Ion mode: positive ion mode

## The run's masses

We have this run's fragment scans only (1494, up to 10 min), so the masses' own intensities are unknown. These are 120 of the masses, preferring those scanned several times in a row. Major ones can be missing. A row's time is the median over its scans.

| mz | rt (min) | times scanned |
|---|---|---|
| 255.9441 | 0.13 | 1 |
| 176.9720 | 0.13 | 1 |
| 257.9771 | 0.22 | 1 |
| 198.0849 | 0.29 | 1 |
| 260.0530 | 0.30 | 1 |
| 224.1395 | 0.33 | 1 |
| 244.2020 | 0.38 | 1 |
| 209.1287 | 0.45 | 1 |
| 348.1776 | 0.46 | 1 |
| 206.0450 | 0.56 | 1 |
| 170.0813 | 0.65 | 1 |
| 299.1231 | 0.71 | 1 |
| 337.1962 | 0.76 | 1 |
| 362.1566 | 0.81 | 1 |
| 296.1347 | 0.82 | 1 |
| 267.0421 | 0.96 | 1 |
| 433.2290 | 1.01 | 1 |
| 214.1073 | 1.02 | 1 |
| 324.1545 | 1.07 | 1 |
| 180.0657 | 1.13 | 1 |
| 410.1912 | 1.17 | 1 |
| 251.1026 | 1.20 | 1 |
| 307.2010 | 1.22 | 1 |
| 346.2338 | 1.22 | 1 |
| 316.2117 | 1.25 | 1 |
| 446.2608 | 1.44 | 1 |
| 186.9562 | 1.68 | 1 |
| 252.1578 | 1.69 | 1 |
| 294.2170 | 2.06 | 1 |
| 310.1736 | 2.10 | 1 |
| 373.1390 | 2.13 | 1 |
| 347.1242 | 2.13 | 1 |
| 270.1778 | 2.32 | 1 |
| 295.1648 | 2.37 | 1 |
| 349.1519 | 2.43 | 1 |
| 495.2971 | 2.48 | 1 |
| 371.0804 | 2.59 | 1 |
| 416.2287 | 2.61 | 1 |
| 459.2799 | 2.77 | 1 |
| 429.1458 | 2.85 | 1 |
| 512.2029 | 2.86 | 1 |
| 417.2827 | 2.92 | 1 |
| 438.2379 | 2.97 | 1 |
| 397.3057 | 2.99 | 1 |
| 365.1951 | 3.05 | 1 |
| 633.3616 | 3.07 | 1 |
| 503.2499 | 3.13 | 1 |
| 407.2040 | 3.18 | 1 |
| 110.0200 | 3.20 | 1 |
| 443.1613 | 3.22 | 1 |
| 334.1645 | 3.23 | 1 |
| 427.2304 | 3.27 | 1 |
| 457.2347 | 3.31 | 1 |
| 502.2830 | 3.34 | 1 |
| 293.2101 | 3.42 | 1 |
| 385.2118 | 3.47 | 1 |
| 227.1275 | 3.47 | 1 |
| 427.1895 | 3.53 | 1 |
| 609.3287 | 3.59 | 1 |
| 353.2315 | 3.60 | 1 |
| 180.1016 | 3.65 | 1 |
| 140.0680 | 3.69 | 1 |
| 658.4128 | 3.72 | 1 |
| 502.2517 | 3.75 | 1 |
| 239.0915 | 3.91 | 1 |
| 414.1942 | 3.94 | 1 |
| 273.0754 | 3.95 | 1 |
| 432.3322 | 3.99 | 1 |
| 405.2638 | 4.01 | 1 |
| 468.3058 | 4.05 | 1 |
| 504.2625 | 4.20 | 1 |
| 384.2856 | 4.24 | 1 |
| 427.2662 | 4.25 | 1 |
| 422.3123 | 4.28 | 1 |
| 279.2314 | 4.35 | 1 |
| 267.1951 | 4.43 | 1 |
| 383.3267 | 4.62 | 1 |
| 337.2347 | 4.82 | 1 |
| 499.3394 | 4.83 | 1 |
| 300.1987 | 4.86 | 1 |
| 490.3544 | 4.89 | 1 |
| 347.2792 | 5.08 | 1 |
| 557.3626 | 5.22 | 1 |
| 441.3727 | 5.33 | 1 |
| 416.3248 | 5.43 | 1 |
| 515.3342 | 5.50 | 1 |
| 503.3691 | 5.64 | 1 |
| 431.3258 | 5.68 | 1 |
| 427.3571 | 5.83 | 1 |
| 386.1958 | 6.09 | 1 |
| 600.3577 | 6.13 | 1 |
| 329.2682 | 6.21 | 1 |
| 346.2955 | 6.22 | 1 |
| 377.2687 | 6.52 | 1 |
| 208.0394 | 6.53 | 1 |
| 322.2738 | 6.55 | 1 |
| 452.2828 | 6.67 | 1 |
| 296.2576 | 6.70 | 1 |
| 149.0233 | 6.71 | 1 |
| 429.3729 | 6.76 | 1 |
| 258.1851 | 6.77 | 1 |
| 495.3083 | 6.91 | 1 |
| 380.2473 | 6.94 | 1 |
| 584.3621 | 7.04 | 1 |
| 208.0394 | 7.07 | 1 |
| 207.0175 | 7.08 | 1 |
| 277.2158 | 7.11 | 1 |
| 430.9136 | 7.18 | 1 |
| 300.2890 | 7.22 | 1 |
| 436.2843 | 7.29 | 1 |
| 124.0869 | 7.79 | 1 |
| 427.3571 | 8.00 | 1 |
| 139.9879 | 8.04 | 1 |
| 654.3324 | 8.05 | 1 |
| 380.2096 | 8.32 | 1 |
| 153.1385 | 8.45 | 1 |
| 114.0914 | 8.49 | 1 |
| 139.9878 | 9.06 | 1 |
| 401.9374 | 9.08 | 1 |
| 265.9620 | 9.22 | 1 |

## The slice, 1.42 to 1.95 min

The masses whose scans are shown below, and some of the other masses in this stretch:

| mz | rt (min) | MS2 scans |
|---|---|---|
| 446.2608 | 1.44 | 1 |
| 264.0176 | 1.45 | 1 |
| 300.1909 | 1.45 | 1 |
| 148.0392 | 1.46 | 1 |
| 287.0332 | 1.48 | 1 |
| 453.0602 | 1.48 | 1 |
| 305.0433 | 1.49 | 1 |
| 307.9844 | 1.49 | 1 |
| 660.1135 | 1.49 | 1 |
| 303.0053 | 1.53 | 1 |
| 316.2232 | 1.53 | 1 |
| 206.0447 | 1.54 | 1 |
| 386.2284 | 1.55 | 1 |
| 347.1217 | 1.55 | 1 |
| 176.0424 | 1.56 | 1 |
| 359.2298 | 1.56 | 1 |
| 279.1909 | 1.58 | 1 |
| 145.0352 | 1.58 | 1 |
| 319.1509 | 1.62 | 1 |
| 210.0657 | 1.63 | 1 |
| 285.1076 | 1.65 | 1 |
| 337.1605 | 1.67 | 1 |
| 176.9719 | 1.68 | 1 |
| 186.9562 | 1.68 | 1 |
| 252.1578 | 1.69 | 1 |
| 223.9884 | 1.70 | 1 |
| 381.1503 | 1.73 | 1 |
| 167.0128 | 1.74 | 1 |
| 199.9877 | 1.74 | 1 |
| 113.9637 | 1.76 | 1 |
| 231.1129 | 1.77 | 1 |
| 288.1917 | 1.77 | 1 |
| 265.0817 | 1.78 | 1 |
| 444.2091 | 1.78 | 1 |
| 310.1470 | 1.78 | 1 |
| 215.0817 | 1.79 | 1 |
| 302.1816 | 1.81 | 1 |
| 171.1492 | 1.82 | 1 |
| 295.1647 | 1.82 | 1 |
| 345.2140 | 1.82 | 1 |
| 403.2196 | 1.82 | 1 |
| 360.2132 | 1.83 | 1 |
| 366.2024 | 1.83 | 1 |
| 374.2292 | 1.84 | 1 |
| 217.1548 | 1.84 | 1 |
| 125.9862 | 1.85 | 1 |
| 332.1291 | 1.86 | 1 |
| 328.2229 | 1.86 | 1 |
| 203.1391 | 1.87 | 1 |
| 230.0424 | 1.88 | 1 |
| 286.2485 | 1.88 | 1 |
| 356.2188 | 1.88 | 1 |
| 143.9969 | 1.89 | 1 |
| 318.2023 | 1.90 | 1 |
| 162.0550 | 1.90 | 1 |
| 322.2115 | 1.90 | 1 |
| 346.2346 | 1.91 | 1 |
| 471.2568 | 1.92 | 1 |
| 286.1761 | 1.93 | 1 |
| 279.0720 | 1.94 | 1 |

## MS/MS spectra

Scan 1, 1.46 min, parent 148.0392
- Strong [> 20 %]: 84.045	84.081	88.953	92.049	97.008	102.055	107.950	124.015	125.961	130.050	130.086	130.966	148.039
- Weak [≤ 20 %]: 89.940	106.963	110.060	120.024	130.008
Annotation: Best ion formula, uncertain: C8H6NO2+. Some main peaks are unassigned, so the spectrum may be mixed.

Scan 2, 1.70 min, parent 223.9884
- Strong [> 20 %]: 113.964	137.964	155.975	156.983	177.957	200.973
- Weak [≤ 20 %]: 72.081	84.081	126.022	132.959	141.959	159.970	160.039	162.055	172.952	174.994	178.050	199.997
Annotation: Reads as inorganic or metal-containing ion.

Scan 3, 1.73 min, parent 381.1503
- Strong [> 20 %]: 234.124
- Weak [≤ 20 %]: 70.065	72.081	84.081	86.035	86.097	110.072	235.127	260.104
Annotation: Fragments with one fitting formula: 72.081 C4H10N+, 70.065 C4H8N+.

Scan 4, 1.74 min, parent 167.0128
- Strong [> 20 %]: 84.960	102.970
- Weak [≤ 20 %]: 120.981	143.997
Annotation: Reads as inorganic or metal-containing ion.

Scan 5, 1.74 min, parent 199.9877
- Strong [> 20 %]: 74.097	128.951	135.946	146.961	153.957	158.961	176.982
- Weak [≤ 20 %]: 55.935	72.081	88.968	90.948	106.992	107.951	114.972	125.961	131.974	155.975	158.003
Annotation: Reads as inorganic or metal-containing ion.

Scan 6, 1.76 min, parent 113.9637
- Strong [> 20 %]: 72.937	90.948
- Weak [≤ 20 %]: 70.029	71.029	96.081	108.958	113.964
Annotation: Likely iron adduct ion: FeC2H4NO+.

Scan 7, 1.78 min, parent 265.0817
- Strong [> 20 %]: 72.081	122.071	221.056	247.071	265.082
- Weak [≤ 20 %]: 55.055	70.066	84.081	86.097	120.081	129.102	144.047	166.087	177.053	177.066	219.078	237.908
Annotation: Best ion formula, uncertain: C12H13N2O5+.
Annotated peaks:
  265.082: precursor
  247.071: C12H11N2O4+ (H2O lost)
  221.056: C10H9N2O4+ (C2H4O lost)
  177.066: C9H9N2O2+ (C3H4O3 lost)
  166.087: C9H12NO2+ (C3HNO3 lost)
  120.081: C8H10N+

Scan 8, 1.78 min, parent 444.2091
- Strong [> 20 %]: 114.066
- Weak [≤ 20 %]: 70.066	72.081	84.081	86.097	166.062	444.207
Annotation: Fragments with one fitting formula: 114.066 C4H8N3O+, 86.097 C5H12N+, 70.066 C4H8N+. Formula candidates: C18H30N5O8+, score 0.25.

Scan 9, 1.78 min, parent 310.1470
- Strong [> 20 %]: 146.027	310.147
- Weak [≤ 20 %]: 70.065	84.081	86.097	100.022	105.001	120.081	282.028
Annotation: Best ion formula, uncertain: C16H24NO3S+. This scan alone may not settle the call.
Possible structures for C16H23NO3S [M+H]+ (probability):
  0.15 CCC(C)(C)c1ccc(OCC2NC(C(=O)O)CS2)cc1
  0.03 Cc1ccc(C(C)(C)C)c(OCC2NC(C(=O)O)CS2)c1
  0.82 other
Annotated peaks:
  310.147: precursor
  146.027: C5H8NO2S+
  120.081: C8H10N+
  105.001: C3H5O2S+
  100.022: C4H6NS+
  86.097: C5H12N+
  84.081: C5H10N+
  70.065: C4H8N+

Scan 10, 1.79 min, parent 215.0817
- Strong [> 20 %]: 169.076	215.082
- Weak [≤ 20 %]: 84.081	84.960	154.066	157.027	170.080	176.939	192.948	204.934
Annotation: Best ion formula, uncertain: C12H11N2O2+.
Possible structures for C12H10N2O2 [M+H]+ (probability):
  0.35 4,9-dihydro-3H-pyrido[3,4-b]indole-3-carboxylic acid, O=C(O)C1Cc2c([nH]c3ccccc23)C=N1
  0.65 other
Annotated peaks:
  215.082: precursor
  169.076: C11H9N2+ (CH2O2 lost)

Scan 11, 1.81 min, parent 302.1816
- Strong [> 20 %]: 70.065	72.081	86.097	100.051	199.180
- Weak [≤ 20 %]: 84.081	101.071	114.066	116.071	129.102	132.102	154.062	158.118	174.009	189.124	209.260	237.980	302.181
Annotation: Best ion formula, uncertain: C12H24N5O4+.
Annotated peaks:
  302.181: precursor
  199.180: C11H23N2O+
  189.124: C8H17N2O3+
  158.118: C8H16NO2+
  154.062: C6H8N3O2+
  132.102: C6H14NO2+
  129.102: C6H13N2O+
  116.071: C5H10NO2+
  114.066: C4H8N3O+
  101.071: C4H9N2O+
  100.051: C3H6N3O+
  86.097: C5H12N+
  84.081: C5H10N+
  72.081: C4H10N+
  70.065: C4H8N+

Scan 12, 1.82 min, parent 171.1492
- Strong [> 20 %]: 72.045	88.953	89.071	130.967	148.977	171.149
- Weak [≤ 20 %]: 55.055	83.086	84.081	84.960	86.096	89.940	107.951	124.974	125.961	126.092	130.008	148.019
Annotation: Best ion formula, uncertain: C9H19N2O+. Some main peaks are unassigned, so the spectrum may be mixed.

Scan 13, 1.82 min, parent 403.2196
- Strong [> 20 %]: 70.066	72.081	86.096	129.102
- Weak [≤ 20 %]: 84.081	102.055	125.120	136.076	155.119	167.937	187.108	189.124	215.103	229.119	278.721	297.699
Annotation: Best ion formula, uncertain: C17H31N4O7+.
Annotated peaks:
  229.119: C10H17N2O4+
  215.103: C9H15N2O4+
  189.124: C8H17N2O3+
  187.108: C8H15N2O3+
  155.119: C8H15N2O+
  136.076: C8H10NO+
  129.102: C6H13N2O+
  102.055: C4H8NO2+
  86.096: C5H12N+
  84.081: C5H10N+
  72.081: C4H10N+
  70.066: C4H8N+

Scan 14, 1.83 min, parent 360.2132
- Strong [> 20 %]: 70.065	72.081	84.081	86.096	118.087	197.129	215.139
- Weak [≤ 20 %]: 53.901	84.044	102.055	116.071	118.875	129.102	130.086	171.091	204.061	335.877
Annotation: Tentatively Glu-Ile-Val, CCC(C)C(NC(=O)C(N)CCC(=O)O)C(=O)NC(C(=O)O)C(C)C or a related isomer (C16H29N3O6, [M+H]+). Likely class: Polypeptides.
Possible structures for C16H29N3O6 [M+H]+ (probability):
  0.34 Glu-Ile-Val, CCC(C)C(NC(=O)C(N)CCC(=O)O)C(=O)NC(C(=O)O)C(C)C
  0.09 Glu-Leu-Val, CC(C)CC(NC(=O)C(N)CCC(=O)O)C(=O)NC(C(=O)O)C(C)C
  0.57 other
Annotated peaks:
  215.139: C10H19N2O3+
  204.061: C6H10N3O5+
  197.129: C10H17N2O2+
  171.091: C11H11N2+
  130.086: C6H12NO2+
  129.102: C6H13N2O+
  118.087: C5H12NO2+
  116.071: C5H10NO2+
  102.055: C4H8NO2+
  86.096: C5H12N+
  84.081: C5H10N+
  84.044: C4H6NO+
  72.081: C4H10N+
  70.065: C4H8N+

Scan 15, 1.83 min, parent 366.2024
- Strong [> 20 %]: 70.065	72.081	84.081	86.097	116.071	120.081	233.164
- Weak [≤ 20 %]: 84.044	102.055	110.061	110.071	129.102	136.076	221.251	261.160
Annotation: Tentatively Phe-Leu-Ser, CC(C)CC(NC(=O)C(N)Cc1ccccc1)C(=O)NC(CO)C(=O)O or a related isomer (C18H27N3O5, [M+H]+). Likely class: Polypeptides.
Possible structures for C18H27N3O5 [M+H]+ (probability):
  0.17 Phe-Ile-Ser, CCC(C)C(NC(=O)C(N)Cc1ccccc1)C(=O)NC(CO)C(=O)O
  0.17 Phe-Leu-Ser, CC(C)CC(NC(=O)C(N)Cc1ccccc1)C(=O)NC(CO)C(=O)O
  0.03 Leu-Phe-Ser, CC(C)CC(N)C(=O)NC(Cc1ccccc1)C(=O)NC(CO)C(=O)O
  0.63 other
Annotated peaks:
  261.160: C15H21N2O2+
  233.164: C14H21N2O+
  136.076: C8H10NO+
  129.102: C6H13N2O+
  120.081: C8H10N+
  116.071: C5H10NO2+
  110.071: C5H8N3+
  110.061: C6H8NO+
  102.055: C4H8NO2+
  86.097: C5H12N+
  84.081: C5H10N+
  84.044: C4H6NO+
  72.081: C4H10N+
  70.065: C4H8N+

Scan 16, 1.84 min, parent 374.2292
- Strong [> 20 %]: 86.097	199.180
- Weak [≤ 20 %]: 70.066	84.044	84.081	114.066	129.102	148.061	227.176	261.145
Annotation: Tentatively Ile-Ile-Glu, CCC(C)C(N)C(=O)NC(C(=O)NC(CCC(=O)O)C(=O)O)C(C)CC or a related isomer (C17H31N3O6, [M+H]+).
Possible structures for C17H31N3O6 [M+H]+ (probability):
  0.16 Ile-Ile-Glu, CCC(C)C(N)C(=O)NC(C(=O)NC(CCC(=O)O)C(=O)O)C(C)CC
  0.10 Leu-Leu-Glu, CC(C)CC(N)C(=O)NC(CC(C)C)C(=O)NC(CCC(=O)O)C(=O)O
  0.07 Ile-Leu-Glu, CCC(C)C(N)C(=O)NC(CC(C)C)C(=O)NC(CCC(=O)O)C(=O)O
  0.05 Leu-Ile-Glu, CCC(C)C(NC(=O)C(N)CC(C)C)C(=O)NC(CCC(=O)O)C(=O)O
  0.62 other
Annotated peaks:
  261.145: C11H21N2O5+
  227.176: C12H23N2O2+
  199.180: C11H23N2O+
  148.061: C5H10NO4+
  129.102: C6H13N2O+
  114.066: C4H8N3O+
  86.097: C5H12N+
  84.081: C5H10N+
  70.066: C4H8N+

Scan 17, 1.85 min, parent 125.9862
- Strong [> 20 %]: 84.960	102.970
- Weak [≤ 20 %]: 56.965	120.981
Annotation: Likely calcium adduct ion: CaC3H4NO2+.

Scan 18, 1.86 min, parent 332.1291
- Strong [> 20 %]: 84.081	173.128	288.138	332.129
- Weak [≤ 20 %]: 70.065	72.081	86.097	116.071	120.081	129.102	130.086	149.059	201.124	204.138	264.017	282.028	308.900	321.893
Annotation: Ion C16H23NNaO3S+, likely [M+Na]+ of C16H23NO3S; structure open. This ion alone may not settle the call.
Annotated peaks:
  332.129: precursor
  204.138: C13H18NO+
  201.124: C12H18NaO+
  149.059: C9H9O2+
  130.086: C6H12NO2+
  120.081: C8H10N+
  116.071: C5H10NO2+
  86.097: C5H12N+
  84.081: C5H10N+
  72.081: C4H10N+
  70.065: C4H8N+

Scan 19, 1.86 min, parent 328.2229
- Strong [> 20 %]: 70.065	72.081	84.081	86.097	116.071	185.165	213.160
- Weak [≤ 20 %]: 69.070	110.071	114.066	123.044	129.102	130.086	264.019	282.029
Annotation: Ion C16H30N3O4+, likely [M+H]+ of C16H29N3O4; structure open. Likely class: Carboxylic acids and derivatives.
Possible structures for C16H29N3O4 [M+H]+ (probability):
  0.10 Ile-Val-Pro, CCC(C)C(N)C(=O)NC(C(=O)N1CCCC1C(=O)O)C(C)C
  0.08 Val-Ile-Pro, CCC(C)C(NC(=O)C(N)C(C)C)C(=O)N1CCCC1C(=O)O
  0.06 Leu-Val-Pro, CC(C)CC(N)C(=O)NC(C(=O)N1CCCC1C(=O)O)C(C)C
  0.04 Val-Leu-Pro, CC(C)CC(NC(=O)C(N)C(C)C)C(=O)N1CCCC1C(=O)O
  0.72 other
Annotated peaks:
  213.160: C11H21N2O2+
  185.165: C10H21N2O+
  116.071: C5H10NO2+
  114.066: C4H8N3O+
  86.097: C5H12N+
  84.081: C5H10N+
  72.081: C4H10N+
  70.065: C4H8N+
  69.070: C5H9+

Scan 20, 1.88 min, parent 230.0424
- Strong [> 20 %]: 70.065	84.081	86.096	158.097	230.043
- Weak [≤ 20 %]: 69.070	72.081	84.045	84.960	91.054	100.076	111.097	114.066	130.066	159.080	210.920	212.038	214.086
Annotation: Composition C10H9NNaO4+; not identified further. This ion alone may not settle the call. Some main peaks are unassigned, so the spectrum may be mixed.

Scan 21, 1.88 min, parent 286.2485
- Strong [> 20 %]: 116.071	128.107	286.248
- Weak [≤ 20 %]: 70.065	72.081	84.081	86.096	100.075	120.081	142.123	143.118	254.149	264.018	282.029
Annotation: Ion C15H32N3O2+, likely [M+H]+ of C15H31N3O2; structure open.
Possible structures for C15H31N3O2 [M+H]+ (probability):
  0.09 CCCC(=O)NCCCCNCCCNC(=O)CCC (in silico)
  0.06 CC(C)C(=O)NCCCCNCCCNC(=O)C(C)C (in silico)
  0.85 other
Annotated peaks:
  286.248: precursor
  143.118: C7H15N2O+
  142.123: C8H16NO+
  128.107: C7H14NO+
  116.071: C5H10NO2+
  86.096: C5H12N+
  84.081: C5H10N+
  72.081: C4H10N+
  70.065: C4H8N+

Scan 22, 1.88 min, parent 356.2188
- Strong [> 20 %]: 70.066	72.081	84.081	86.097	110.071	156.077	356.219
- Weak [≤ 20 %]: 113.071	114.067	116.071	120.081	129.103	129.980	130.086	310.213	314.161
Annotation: Best ion formula, uncertain: C17H30N3O5+. This scan alone may not settle the call.
Annotated peaks:
  356.219: precursor
  310.213: C16H28N3O3+ (CH2O2 lost)
  156.077: C6H10N3O2+
  130.086: C6H12NO2+
  129.103: C6H13N2O+
  120.081: C8H10N+
  116.071: C5H10NO2+
  114.067: C4H8N3O+
  113.071: C5H9N2O+
  110.071: C5H8N3+
  86.097: C5H12N+
  84.081: C5H10N+
  72.081: C4H10N+
  70.066: C4H8N+

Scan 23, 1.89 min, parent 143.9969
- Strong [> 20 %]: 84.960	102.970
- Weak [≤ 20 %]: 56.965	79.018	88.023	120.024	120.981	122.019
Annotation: Reads as inorganic or metal-containing ion.

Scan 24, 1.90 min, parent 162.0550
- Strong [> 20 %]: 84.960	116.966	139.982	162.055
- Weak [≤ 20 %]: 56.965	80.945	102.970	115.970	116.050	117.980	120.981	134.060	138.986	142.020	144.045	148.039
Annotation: Likely magnesium adduct ion: MgC3H12N3OS+.

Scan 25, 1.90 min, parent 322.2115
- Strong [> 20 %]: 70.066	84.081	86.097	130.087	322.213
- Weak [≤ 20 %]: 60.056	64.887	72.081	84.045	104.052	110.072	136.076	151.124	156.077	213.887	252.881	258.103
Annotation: Fragments with one fitting formula: 130.087 C6H12NO2+, 110.072 C5H8N3+, 86.097 C5H12N+, 84.081 C5H10N+, 84.045 C4H6NO+, 72.081 C4H10N+, 70.066 C4H8N+. Possible markers: 110.072 (histidine immonium), 86.097 (leucine or isoleucine immonium), 84.081 (lysine or pipecolate immonium). Formula candidates: C17H28N3O3+, score 0.34.

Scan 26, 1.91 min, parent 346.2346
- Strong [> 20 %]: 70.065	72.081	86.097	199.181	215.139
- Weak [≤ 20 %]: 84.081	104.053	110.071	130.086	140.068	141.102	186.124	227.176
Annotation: Ion C16H32N3O5+, likely [M+H]+ of C16H31N3O5; structure open. Likely class: Polypeptides.
Annotated peaks:
  227.176: C12H23N2O2+
  215.139: C10H19N2O3+
  199.181: C11H23N2O+
  186.124: C8H16N3O2+
  110.071: C5H8N3+
  86.097: C5H12N+
  84.081: C5H10N+
  72.081: C4H10N+
  70.065: C4H8N+

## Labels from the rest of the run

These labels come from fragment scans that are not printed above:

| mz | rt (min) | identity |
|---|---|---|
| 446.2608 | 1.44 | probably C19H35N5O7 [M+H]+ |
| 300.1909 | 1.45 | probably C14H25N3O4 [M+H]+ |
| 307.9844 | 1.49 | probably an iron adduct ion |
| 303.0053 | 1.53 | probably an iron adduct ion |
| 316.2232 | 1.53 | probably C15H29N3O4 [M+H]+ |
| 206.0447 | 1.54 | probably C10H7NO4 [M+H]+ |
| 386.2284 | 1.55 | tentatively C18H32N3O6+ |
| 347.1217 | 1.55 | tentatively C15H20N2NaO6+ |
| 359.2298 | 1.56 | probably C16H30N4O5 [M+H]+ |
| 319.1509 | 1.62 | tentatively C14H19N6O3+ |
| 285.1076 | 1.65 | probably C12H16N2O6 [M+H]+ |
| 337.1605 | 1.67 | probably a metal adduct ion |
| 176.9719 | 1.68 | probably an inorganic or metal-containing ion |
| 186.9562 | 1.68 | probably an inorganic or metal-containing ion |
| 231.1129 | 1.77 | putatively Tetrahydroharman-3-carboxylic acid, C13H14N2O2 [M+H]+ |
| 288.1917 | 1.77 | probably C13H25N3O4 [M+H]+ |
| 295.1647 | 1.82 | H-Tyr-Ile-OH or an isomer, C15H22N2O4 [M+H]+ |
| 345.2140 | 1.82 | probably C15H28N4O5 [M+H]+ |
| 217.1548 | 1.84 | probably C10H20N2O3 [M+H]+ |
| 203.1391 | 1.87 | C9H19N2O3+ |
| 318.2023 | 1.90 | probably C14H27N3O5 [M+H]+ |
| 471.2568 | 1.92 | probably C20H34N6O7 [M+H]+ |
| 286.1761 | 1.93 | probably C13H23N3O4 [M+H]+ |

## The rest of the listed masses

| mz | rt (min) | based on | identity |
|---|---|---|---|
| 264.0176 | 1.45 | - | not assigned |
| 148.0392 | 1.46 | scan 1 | tentatively C8H6NO2+ (the spectrum may be mixed) |
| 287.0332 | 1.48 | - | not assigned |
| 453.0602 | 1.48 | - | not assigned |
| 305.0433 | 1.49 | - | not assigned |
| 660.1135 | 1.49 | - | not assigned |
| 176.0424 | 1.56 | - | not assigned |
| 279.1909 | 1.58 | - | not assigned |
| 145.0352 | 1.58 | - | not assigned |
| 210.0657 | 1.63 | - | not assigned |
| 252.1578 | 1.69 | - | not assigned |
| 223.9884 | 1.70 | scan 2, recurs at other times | probably an inorganic or metal-containing ion (perhaps background, or a peak's tail) |
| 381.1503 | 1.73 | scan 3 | not assigned |
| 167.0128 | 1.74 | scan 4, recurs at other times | probably an inorganic or metal-containing ion (perhaps background, or a peak's tail) |
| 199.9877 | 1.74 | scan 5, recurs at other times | probably an inorganic or metal-containing ion (perhaps background, or a peak's tail) |
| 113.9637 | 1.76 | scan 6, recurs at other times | probably an iron adduct ion (perhaps background, or a peak's tail) |
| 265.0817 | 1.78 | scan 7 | tentatively C12H13N2O5+ |
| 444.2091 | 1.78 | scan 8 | not assigned |
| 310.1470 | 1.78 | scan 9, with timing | probably [M+H]+ of the molecule that gives 332.1291 (C16H23NO3S) |
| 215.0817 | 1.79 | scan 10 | tentatively C12H11N2O2+ |
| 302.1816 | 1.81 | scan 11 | tentatively C12H24N5O4+ |
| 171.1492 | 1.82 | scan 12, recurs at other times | tentatively C9H19N2O+ (the spectrum may be mixed) (perhaps background, or a peak's tail) |
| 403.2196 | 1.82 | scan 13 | tentatively C17H31N4O7+ |
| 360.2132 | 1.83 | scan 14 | tentatively Glu-Ile-Val or an isomer, C16H29N3O6 [M+H]+ |
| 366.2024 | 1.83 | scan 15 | tentatively Phe-Leu-Ser or an isomer, C18H27N3O5 [M+H]+ |
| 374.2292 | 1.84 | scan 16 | tentatively Ile-Ile-Glu or an isomer, C17H31N3O6 [M+H]+ |
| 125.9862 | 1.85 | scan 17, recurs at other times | probably a calcium adduct ion (perhaps background, or a peak's tail) |
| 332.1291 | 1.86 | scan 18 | probably C16H23NO3S [M+Na]+ |
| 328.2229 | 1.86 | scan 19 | probably C16H29N3O4 [M+H]+ |
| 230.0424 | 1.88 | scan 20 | probably C10H9NNaO4+ (the spectrum may be mixed) |
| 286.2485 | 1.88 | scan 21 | probably C15H31N3O2 [M+H]+ |
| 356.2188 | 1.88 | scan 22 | tentatively C17H30N3O5+ |
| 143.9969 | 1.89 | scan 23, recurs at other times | probably an inorganic or metal-containing ion (perhaps background, or a peak's tail) |
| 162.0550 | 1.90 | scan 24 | probably a magnesium adduct ion |
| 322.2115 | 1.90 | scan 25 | not assigned |
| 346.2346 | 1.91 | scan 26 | probably C16H31N3O5 [M+H]+ |
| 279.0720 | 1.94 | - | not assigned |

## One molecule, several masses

- At 1.86 min, 2 masses probably come from one molecule, C16H23NO3S: 332.1291 [M+Na]+ and 310.1470 [M+H]+.